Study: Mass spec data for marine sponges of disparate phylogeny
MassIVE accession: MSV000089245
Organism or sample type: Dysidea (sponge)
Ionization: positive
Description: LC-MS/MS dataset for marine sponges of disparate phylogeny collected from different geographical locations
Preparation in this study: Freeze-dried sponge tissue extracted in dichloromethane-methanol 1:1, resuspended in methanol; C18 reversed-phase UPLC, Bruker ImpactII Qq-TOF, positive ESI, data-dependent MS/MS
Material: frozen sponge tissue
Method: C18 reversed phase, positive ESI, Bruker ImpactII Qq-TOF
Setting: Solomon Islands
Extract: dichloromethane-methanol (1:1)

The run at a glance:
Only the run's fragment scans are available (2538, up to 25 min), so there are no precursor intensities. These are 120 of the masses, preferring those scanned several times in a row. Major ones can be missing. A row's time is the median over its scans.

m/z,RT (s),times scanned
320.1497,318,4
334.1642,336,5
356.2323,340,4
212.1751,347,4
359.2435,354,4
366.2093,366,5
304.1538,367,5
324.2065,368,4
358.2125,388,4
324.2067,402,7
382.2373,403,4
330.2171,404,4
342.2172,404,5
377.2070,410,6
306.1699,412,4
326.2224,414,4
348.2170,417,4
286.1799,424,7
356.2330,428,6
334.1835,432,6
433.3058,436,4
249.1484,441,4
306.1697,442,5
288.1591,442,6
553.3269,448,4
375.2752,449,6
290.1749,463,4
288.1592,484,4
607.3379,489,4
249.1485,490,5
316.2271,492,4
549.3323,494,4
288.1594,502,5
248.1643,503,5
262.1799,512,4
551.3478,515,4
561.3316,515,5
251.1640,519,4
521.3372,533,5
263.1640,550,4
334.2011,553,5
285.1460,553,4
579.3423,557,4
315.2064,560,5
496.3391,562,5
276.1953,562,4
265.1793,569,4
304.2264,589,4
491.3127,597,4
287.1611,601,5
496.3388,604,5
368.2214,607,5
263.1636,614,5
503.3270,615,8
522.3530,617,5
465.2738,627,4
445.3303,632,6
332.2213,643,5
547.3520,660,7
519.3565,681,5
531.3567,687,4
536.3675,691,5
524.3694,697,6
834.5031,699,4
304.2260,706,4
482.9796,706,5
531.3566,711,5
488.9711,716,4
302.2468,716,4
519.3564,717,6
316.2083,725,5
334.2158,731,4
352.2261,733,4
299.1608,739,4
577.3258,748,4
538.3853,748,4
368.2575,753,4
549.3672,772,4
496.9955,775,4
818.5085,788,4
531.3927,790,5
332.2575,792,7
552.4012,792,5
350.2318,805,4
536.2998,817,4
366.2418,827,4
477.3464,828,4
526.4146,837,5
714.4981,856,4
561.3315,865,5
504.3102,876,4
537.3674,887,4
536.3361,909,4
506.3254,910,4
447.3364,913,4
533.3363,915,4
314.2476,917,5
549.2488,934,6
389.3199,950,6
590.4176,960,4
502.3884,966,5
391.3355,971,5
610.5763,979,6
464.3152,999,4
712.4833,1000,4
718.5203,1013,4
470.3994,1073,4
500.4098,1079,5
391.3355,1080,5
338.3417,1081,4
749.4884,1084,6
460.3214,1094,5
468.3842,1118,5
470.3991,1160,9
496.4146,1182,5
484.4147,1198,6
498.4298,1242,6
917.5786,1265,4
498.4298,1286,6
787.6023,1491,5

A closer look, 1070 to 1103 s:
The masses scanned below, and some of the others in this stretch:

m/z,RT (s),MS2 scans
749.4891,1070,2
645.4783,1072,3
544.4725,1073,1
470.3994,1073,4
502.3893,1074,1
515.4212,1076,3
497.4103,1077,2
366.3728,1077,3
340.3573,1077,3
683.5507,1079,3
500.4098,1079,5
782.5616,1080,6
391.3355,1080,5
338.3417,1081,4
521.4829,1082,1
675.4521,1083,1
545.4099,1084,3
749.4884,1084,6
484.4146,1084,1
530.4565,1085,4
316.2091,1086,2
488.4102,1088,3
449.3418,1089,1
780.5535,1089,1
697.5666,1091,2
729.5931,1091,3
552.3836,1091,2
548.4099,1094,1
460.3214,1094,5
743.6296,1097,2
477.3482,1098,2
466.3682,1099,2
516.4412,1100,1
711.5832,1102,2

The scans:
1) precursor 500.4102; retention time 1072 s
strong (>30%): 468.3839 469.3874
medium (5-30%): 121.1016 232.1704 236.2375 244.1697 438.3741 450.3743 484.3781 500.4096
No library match. No formula scored well. Precursor loses CH4O to 468.3839.

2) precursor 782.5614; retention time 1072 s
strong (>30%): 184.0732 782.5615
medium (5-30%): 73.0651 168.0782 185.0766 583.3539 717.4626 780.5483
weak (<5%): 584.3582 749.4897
Tentative: PC 34:1 (C42H82NO8P, [M+Na]+).

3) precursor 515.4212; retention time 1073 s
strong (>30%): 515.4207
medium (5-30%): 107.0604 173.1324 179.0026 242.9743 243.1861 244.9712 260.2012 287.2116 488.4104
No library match. Tentative formulas, best first: C32H55N2O3+, score 0.22. Precursor loses HCN to 488.4104. Low-mass fragments fit 173.1324 C13H17+, 107.0604 C6H7N2+.

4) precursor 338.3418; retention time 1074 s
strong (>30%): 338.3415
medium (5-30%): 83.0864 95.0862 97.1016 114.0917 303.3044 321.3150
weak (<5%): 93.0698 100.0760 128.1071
Lipid FA 22:1 amide (C22H43NO, [M+H]+); chains and positions are not fixed.
Peak formulas, by exact mass:
93.0698 C7H9+
95.0862 C7H11+
97.1016 C7H13+
100.0760 C5H10NO+
114.0917 C6H12NO+
128.1071 C7H14NO+
303.3044 C22H39+ loss of H2O + NH3
321.3150 C22H41O+ loss of NH3
338.3415 precursor

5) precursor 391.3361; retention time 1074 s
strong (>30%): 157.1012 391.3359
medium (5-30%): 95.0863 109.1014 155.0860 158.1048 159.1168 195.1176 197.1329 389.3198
Ion formula probably C29H43+. This scan alone may not settle the call.
Peak formulas, by exact mass:
95.0863 C7H11+
109.1014 C8H13+
155.0860 C12H11+
157.1012 C12H13+
159.1168 C12H15+
197.1329 C15H17+
391.3359 precursor

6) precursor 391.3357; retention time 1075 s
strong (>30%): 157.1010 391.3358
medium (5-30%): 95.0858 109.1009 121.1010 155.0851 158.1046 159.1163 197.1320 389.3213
Ion formula probably C29H43+. This scan alone may not settle the call.
Peak formulas, by exact mass:
95.0858 C7H11+
109.1009 C8H13+
155.0851 C12H11+
157.1010 C12H13+
159.1163 C12H15+
197.1320 C15H17+
391.3358 precursor

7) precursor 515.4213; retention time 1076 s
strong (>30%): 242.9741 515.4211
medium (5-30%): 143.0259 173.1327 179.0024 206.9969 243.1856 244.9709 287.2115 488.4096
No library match. No formula scored well. Precursor loses HCN to 488.4096. Low-mass fragments fit 173.1327 C13H17+.

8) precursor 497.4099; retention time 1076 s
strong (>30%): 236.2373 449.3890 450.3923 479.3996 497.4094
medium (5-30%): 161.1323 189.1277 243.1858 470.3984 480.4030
Ion formula probably C32H53N2O2+.
Peak formulas, by exact mass:
161.1323 C12H17+
189.1277 C13H17O+
236.2373 C16H30N+
243.1858 C16H23N2+
449.3890 C31H49N2+ loss of CH4O2
470.3984 C31H52NO2+ loss of HCN
479.3996 C32H51N2O+ loss of H2O
497.4094 precursor

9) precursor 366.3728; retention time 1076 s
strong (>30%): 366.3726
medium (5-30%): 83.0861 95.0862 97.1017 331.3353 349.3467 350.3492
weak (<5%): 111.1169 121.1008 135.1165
Tentatively the lipid FA 24:1 amide (C24H47NO, [M+H]+).
Peak formulas, by exact mass:
83.0861 C6H11+
95.0862 C7H11+
97.1017 C7H13+
111.1169 C8H15+
331.3353 C24H43+ loss of H2O + NH3
349.3467 C24H45O+ loss of NH3
366.3726 precursor

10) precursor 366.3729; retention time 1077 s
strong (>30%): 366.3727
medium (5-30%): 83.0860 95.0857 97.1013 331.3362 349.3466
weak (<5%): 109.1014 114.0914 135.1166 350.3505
C24H48NO+; most likely C24H47NO as [M+H]+. No structure assigned.
Peak formulas, by exact mass:
83.0860 C6H11+
95.0857 C7H11+
97.1013 C7H13+
109.1014 C8H13+
114.0914 C6H12NO+
331.3362 C24H43+ loss of H2O + NH3
349.3466 C24H45O+ loss of NH3
366.3727 precursor

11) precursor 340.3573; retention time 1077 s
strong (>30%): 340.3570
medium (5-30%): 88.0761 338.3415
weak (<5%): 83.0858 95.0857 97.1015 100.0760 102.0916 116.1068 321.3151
C22H46NO+; most likely C22H45NO as [M+H]+. No structure assigned.

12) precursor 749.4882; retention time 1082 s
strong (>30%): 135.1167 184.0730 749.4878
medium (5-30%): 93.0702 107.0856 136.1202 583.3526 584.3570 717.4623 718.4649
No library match. No formula scored well. Precursor loses CH4O to 717.4623. Low-mass fragments fit 107.0856 C8H11+, 93.0702 C7H9+.

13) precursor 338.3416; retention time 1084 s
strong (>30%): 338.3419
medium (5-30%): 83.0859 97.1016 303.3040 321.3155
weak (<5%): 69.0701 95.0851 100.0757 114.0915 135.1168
C22H44NO+; most likely C22H43NO as [M+H]+. No structure assigned.
Peak formulas, by exact mass:
69.0701 C5H9+
83.0859 C6H11+
95.0851 C7H11+
97.1016 C7H13+
100.0757 C5H10NO+
114.0915 C6H12NO+
303.3040 C22H39+ loss of H2O + NH3
321.3155 C22H41O+ loss of NH3
338.3419 precursor

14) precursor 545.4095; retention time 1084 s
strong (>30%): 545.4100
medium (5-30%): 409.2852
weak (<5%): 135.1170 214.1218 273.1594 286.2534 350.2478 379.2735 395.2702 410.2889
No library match. Tentative formulas, best first: C36H53N2O2+, score 0.72. If right, neutral C36H52N2O2, [M+H]+. Assuming C36H53N2O2+: assigned ions: 409.2852 C26H37N2O2+, 395.2702 C25H35N2O2+, 379.2735 C25H35N2O+, 350.2478 C24H32NO+, 286.2534 C20H32N+, 273.1594 C16H21N2O2+, 214.1218 C14H16NO+.

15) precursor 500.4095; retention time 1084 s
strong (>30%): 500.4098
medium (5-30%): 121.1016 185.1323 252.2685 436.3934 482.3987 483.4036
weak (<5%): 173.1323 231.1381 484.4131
Ion formula C32H54NO3+; adduct and structure open.
Peak formulas, by exact mass:
173.1323 C13H17+
185.1323 C14H17+
231.1381 C15H19O2+
252.2685 C17H34N+
436.3934 C31H50N+ loss of CH2O2 + H2O
482.3987 C32H52NO2+ loss of H2O
500.4098 precursor

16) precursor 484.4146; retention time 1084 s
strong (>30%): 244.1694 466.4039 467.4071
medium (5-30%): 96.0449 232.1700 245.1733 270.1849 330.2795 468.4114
Ion formula probably C32H54NO2+.
Peak formulas, by exact mass:
96.0449 C5H6NO+
232.1700 C15H22NO+
244.1694 C16H22NO+
270.1849 C18H24NO+
330.2795 C22H36NO+
466.4039 C32H52NO+ loss of H2O

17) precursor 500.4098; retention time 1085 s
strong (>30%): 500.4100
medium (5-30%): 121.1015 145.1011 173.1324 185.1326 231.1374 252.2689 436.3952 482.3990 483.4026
Ion formula C32H54NO3+; adduct and structure open.
Peak formulas, by exact mass:
145.1011 C11H13+
173.1324 C13H17+
185.1326 C14H17+
231.1374 C15H19O2+
252.2689 C17H34N+
482.3990 C32H52NO2+ loss of H2O
500.4100 precursor

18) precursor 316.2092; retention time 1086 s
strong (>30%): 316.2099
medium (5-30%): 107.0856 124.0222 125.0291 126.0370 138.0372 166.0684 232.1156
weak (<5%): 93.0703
Ion formula probably C20H30NS+.
Peak formulas, by exact mass:
93.0703 C7H9+
107.0856 C8H11+
124.0222 C6H6NS+
125.0291 C6H7NS+•
126.0370 C6H8NS+
138.0372 C7H8NS+
166.0684 C9H12NS+
232.1156 C14H18NS+ loss of C6H12
316.2099 precursor

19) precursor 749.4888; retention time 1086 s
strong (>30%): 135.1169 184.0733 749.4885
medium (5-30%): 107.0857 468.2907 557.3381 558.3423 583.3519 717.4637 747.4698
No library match. No formula scored well. Low-mass fragments fit 107.0857 C8H11+.

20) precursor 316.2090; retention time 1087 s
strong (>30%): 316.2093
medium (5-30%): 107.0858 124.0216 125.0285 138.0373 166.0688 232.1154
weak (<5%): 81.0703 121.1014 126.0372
Ion formula probably C20H30NS+.
Peak formulas, by exact mass:
81.0703 C6H9+
107.0858 C8H11+
124.0216 C6H6NS+
125.0285 C6H7NS+•
126.0372 C6H8NS+
138.0373 C7H8NS+
166.0688 C9H12NS+
232.1154 C14H18NS+ loss of C6H12
316.2093 precursor

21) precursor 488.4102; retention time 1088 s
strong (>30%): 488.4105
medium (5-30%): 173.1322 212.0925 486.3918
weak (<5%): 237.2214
Ion formula probably C31H54NO3+.
Peak formulas, by exact mass:
173.1322 C13H17+
237.2214 C16H29O+
488.4105 precursor

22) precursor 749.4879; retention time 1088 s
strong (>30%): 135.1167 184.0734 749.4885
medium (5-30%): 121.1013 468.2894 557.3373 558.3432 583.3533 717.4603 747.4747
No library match. Tentative formulas, best first: C48H65N2O5+, score 0.11.

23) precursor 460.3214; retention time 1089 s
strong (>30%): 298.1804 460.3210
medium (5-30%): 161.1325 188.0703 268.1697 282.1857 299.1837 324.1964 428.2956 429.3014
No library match. Tentative formulas, best first: C31H42NO2+, score 0.37. Precursor loses CH4O to 428.2956. Low-mass fragments fit 161.1325 C12H17+.

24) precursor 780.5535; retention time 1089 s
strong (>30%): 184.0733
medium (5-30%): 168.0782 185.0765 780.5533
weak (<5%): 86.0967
Level 3: PC 36:5 | C44H78NO8P | [M+H]+.
Peak formulas, by exact mass:
168.0782 C5H15NO3P+
184.0733 C5H15NO4P+

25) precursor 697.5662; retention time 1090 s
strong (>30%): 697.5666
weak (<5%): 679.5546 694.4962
Likely inorganic or metal-containing ion. This scan alone may not settle the call.

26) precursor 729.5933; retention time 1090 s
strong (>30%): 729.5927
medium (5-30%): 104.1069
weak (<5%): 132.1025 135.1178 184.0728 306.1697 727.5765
Lipid: SM 36:2;O2 (C41H81N2O6P, [M+H]+).
Peak formulas, by exact mass:
104.1069 C5H14NO+
132.1025 C6H14NO2+
184.0728 C5H15NO4P+
729.5927 precursor

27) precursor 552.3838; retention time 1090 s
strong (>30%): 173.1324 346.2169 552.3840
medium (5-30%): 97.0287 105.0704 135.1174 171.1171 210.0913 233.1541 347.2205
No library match. No formula scored well. Low-mass fragments fit 173.1324 C13H17+, 171.1171 C13H15+, 105.0704 C8H9+, 97.0287 C5H5O2+.

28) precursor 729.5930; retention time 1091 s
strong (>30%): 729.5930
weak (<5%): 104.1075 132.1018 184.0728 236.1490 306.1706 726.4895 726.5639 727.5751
Fragments are those of a sphingomyelin. Mass fits SM 36:2;O2, C41H81N2O6P, as [M+H]+.
Peak formulas, by exact mass:
104.1075 C5H14NO+
132.1018 C6H14NO2+
184.0728 C5H15NO4P+
729.5930 precursor

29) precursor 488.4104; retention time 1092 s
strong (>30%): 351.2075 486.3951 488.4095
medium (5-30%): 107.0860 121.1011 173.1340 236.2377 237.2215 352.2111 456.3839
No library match. No formula scored well. Precursor loses CH4O to 456.3839. Low-mass fragments fit 107.0860 C8H11+.

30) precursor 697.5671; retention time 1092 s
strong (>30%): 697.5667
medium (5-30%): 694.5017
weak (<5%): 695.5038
Likely inorganic or metal-containing ion.

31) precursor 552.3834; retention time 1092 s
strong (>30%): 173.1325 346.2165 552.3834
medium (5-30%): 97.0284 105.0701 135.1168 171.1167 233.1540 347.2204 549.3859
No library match. No formula scored well. Low-mass fragments fit 173.1325 C13H17+, 171.1167 C13H15+, 105.0701 C8H9+, 97.0284 C5H5O2+.

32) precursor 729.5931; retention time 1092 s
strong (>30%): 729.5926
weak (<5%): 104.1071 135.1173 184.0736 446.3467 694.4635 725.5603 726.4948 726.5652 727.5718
SM 36:2;O2, C41H81N2O6P, [M+H]+; sphingomyelin by its class-specific fragments.
Peak formulas, by exact mass:
104.1071 C5H14NO+
184.0736 C5H15NO4P+
729.5926 precursor

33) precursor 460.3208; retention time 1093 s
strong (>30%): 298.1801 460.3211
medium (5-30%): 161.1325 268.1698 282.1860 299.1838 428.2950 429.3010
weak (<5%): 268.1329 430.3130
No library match. Tentative formulas, best first: C31H42NO2+, score 0.85. If right, neutral C31H41NO2, [M+H]+. Assuming C31H42NO2+: peaks explained: 428.2950 C30H38NO+, 298.1801 C19H24NO2+, 282.1860 C19H24NO+, 268.1698 C18H22NO+, 268.1329 C17H18NO2+, 161.1325 C12H17+. Precursor loses CH4O to 428.2950.

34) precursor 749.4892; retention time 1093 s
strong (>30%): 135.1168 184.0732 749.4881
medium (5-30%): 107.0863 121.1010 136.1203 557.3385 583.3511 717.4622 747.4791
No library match. No formula scored well.

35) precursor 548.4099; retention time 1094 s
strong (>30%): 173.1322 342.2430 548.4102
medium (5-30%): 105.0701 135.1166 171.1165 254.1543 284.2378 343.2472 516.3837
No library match. No formula scored well. Precursor loses CH4O to 516.3837. Low-mass fragments fit 173.1322 C13H17+, 171.1165 C13H15+, 105.0701 C8H9+.

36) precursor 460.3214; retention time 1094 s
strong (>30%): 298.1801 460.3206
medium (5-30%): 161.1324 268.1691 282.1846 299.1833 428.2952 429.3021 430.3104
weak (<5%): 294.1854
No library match. Tentative formulas, best first: C31H42NO2+, score 0.51. If right, neutral C31H41NO2, [M+H]+. Assuming C31H42NO2+: peaks explained: 430.3104 C30H40NO+, 428.2952 C30H38NO+, 298.1801 C19H24NO2+, 294.1854 C20H24NO+, 282.1846 C19H24NO+, 268.1691 C18H22NO+, 161.1324 C12H17+. Precursor loses CH2O to 430.3104, CH4O to 428.2952.

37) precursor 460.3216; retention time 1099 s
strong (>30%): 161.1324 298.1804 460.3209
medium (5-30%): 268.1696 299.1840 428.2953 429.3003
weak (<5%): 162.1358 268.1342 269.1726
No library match. No formula scored well. Precursor loses CH4O to 428.2953. Low-mass fragments fit 161.1324 C12H17+.

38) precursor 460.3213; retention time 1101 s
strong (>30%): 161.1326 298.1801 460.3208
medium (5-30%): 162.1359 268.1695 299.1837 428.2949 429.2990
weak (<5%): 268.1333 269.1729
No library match. Tentative formulas, best first: C31H42NO2+, score 0.31. Precursor loses CH4O to 428.2949. Low-mass fragments fit 161.1326 C12H17+.

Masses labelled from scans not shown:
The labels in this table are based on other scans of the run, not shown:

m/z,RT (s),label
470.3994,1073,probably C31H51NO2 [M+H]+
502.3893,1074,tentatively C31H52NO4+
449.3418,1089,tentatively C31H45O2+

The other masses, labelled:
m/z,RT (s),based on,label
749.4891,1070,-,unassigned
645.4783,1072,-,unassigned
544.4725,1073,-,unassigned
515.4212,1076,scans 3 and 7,unassigned
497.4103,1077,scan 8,tentatively C32H53N2O2+
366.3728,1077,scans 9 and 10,"tentatively FA 24:1 amide, C24H47NO [M+H]+, usually a lab contaminant"
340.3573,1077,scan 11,probably C22H45NO [M+H]+
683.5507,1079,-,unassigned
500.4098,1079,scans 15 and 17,C32H54NO3+
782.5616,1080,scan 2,"tentatively PC 34:1 or an isomer, C42H82NO8P [M+Na]+"
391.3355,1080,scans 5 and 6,tentatively C29H43+
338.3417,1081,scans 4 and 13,"FA 22:1 amide, C22H43NO [M+H]+, usually a lab contaminant"
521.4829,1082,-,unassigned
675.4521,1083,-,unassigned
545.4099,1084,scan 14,unassigned
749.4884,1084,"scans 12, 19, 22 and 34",unassigned
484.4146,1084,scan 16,tentatively C32H54NO2+
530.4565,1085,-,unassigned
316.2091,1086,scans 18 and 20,tentatively C20H30NS+
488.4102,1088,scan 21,tentatively C31H54NO3+
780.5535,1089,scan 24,"PC 36:5, C44H78NO8P [M+H]+"
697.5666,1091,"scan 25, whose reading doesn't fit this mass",unassigned
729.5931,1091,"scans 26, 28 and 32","SM 36:2;O2, C41H81N2O6P [M+H]+"
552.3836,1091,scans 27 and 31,unassigned
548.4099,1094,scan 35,unassigned
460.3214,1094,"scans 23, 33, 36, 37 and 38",unassigned
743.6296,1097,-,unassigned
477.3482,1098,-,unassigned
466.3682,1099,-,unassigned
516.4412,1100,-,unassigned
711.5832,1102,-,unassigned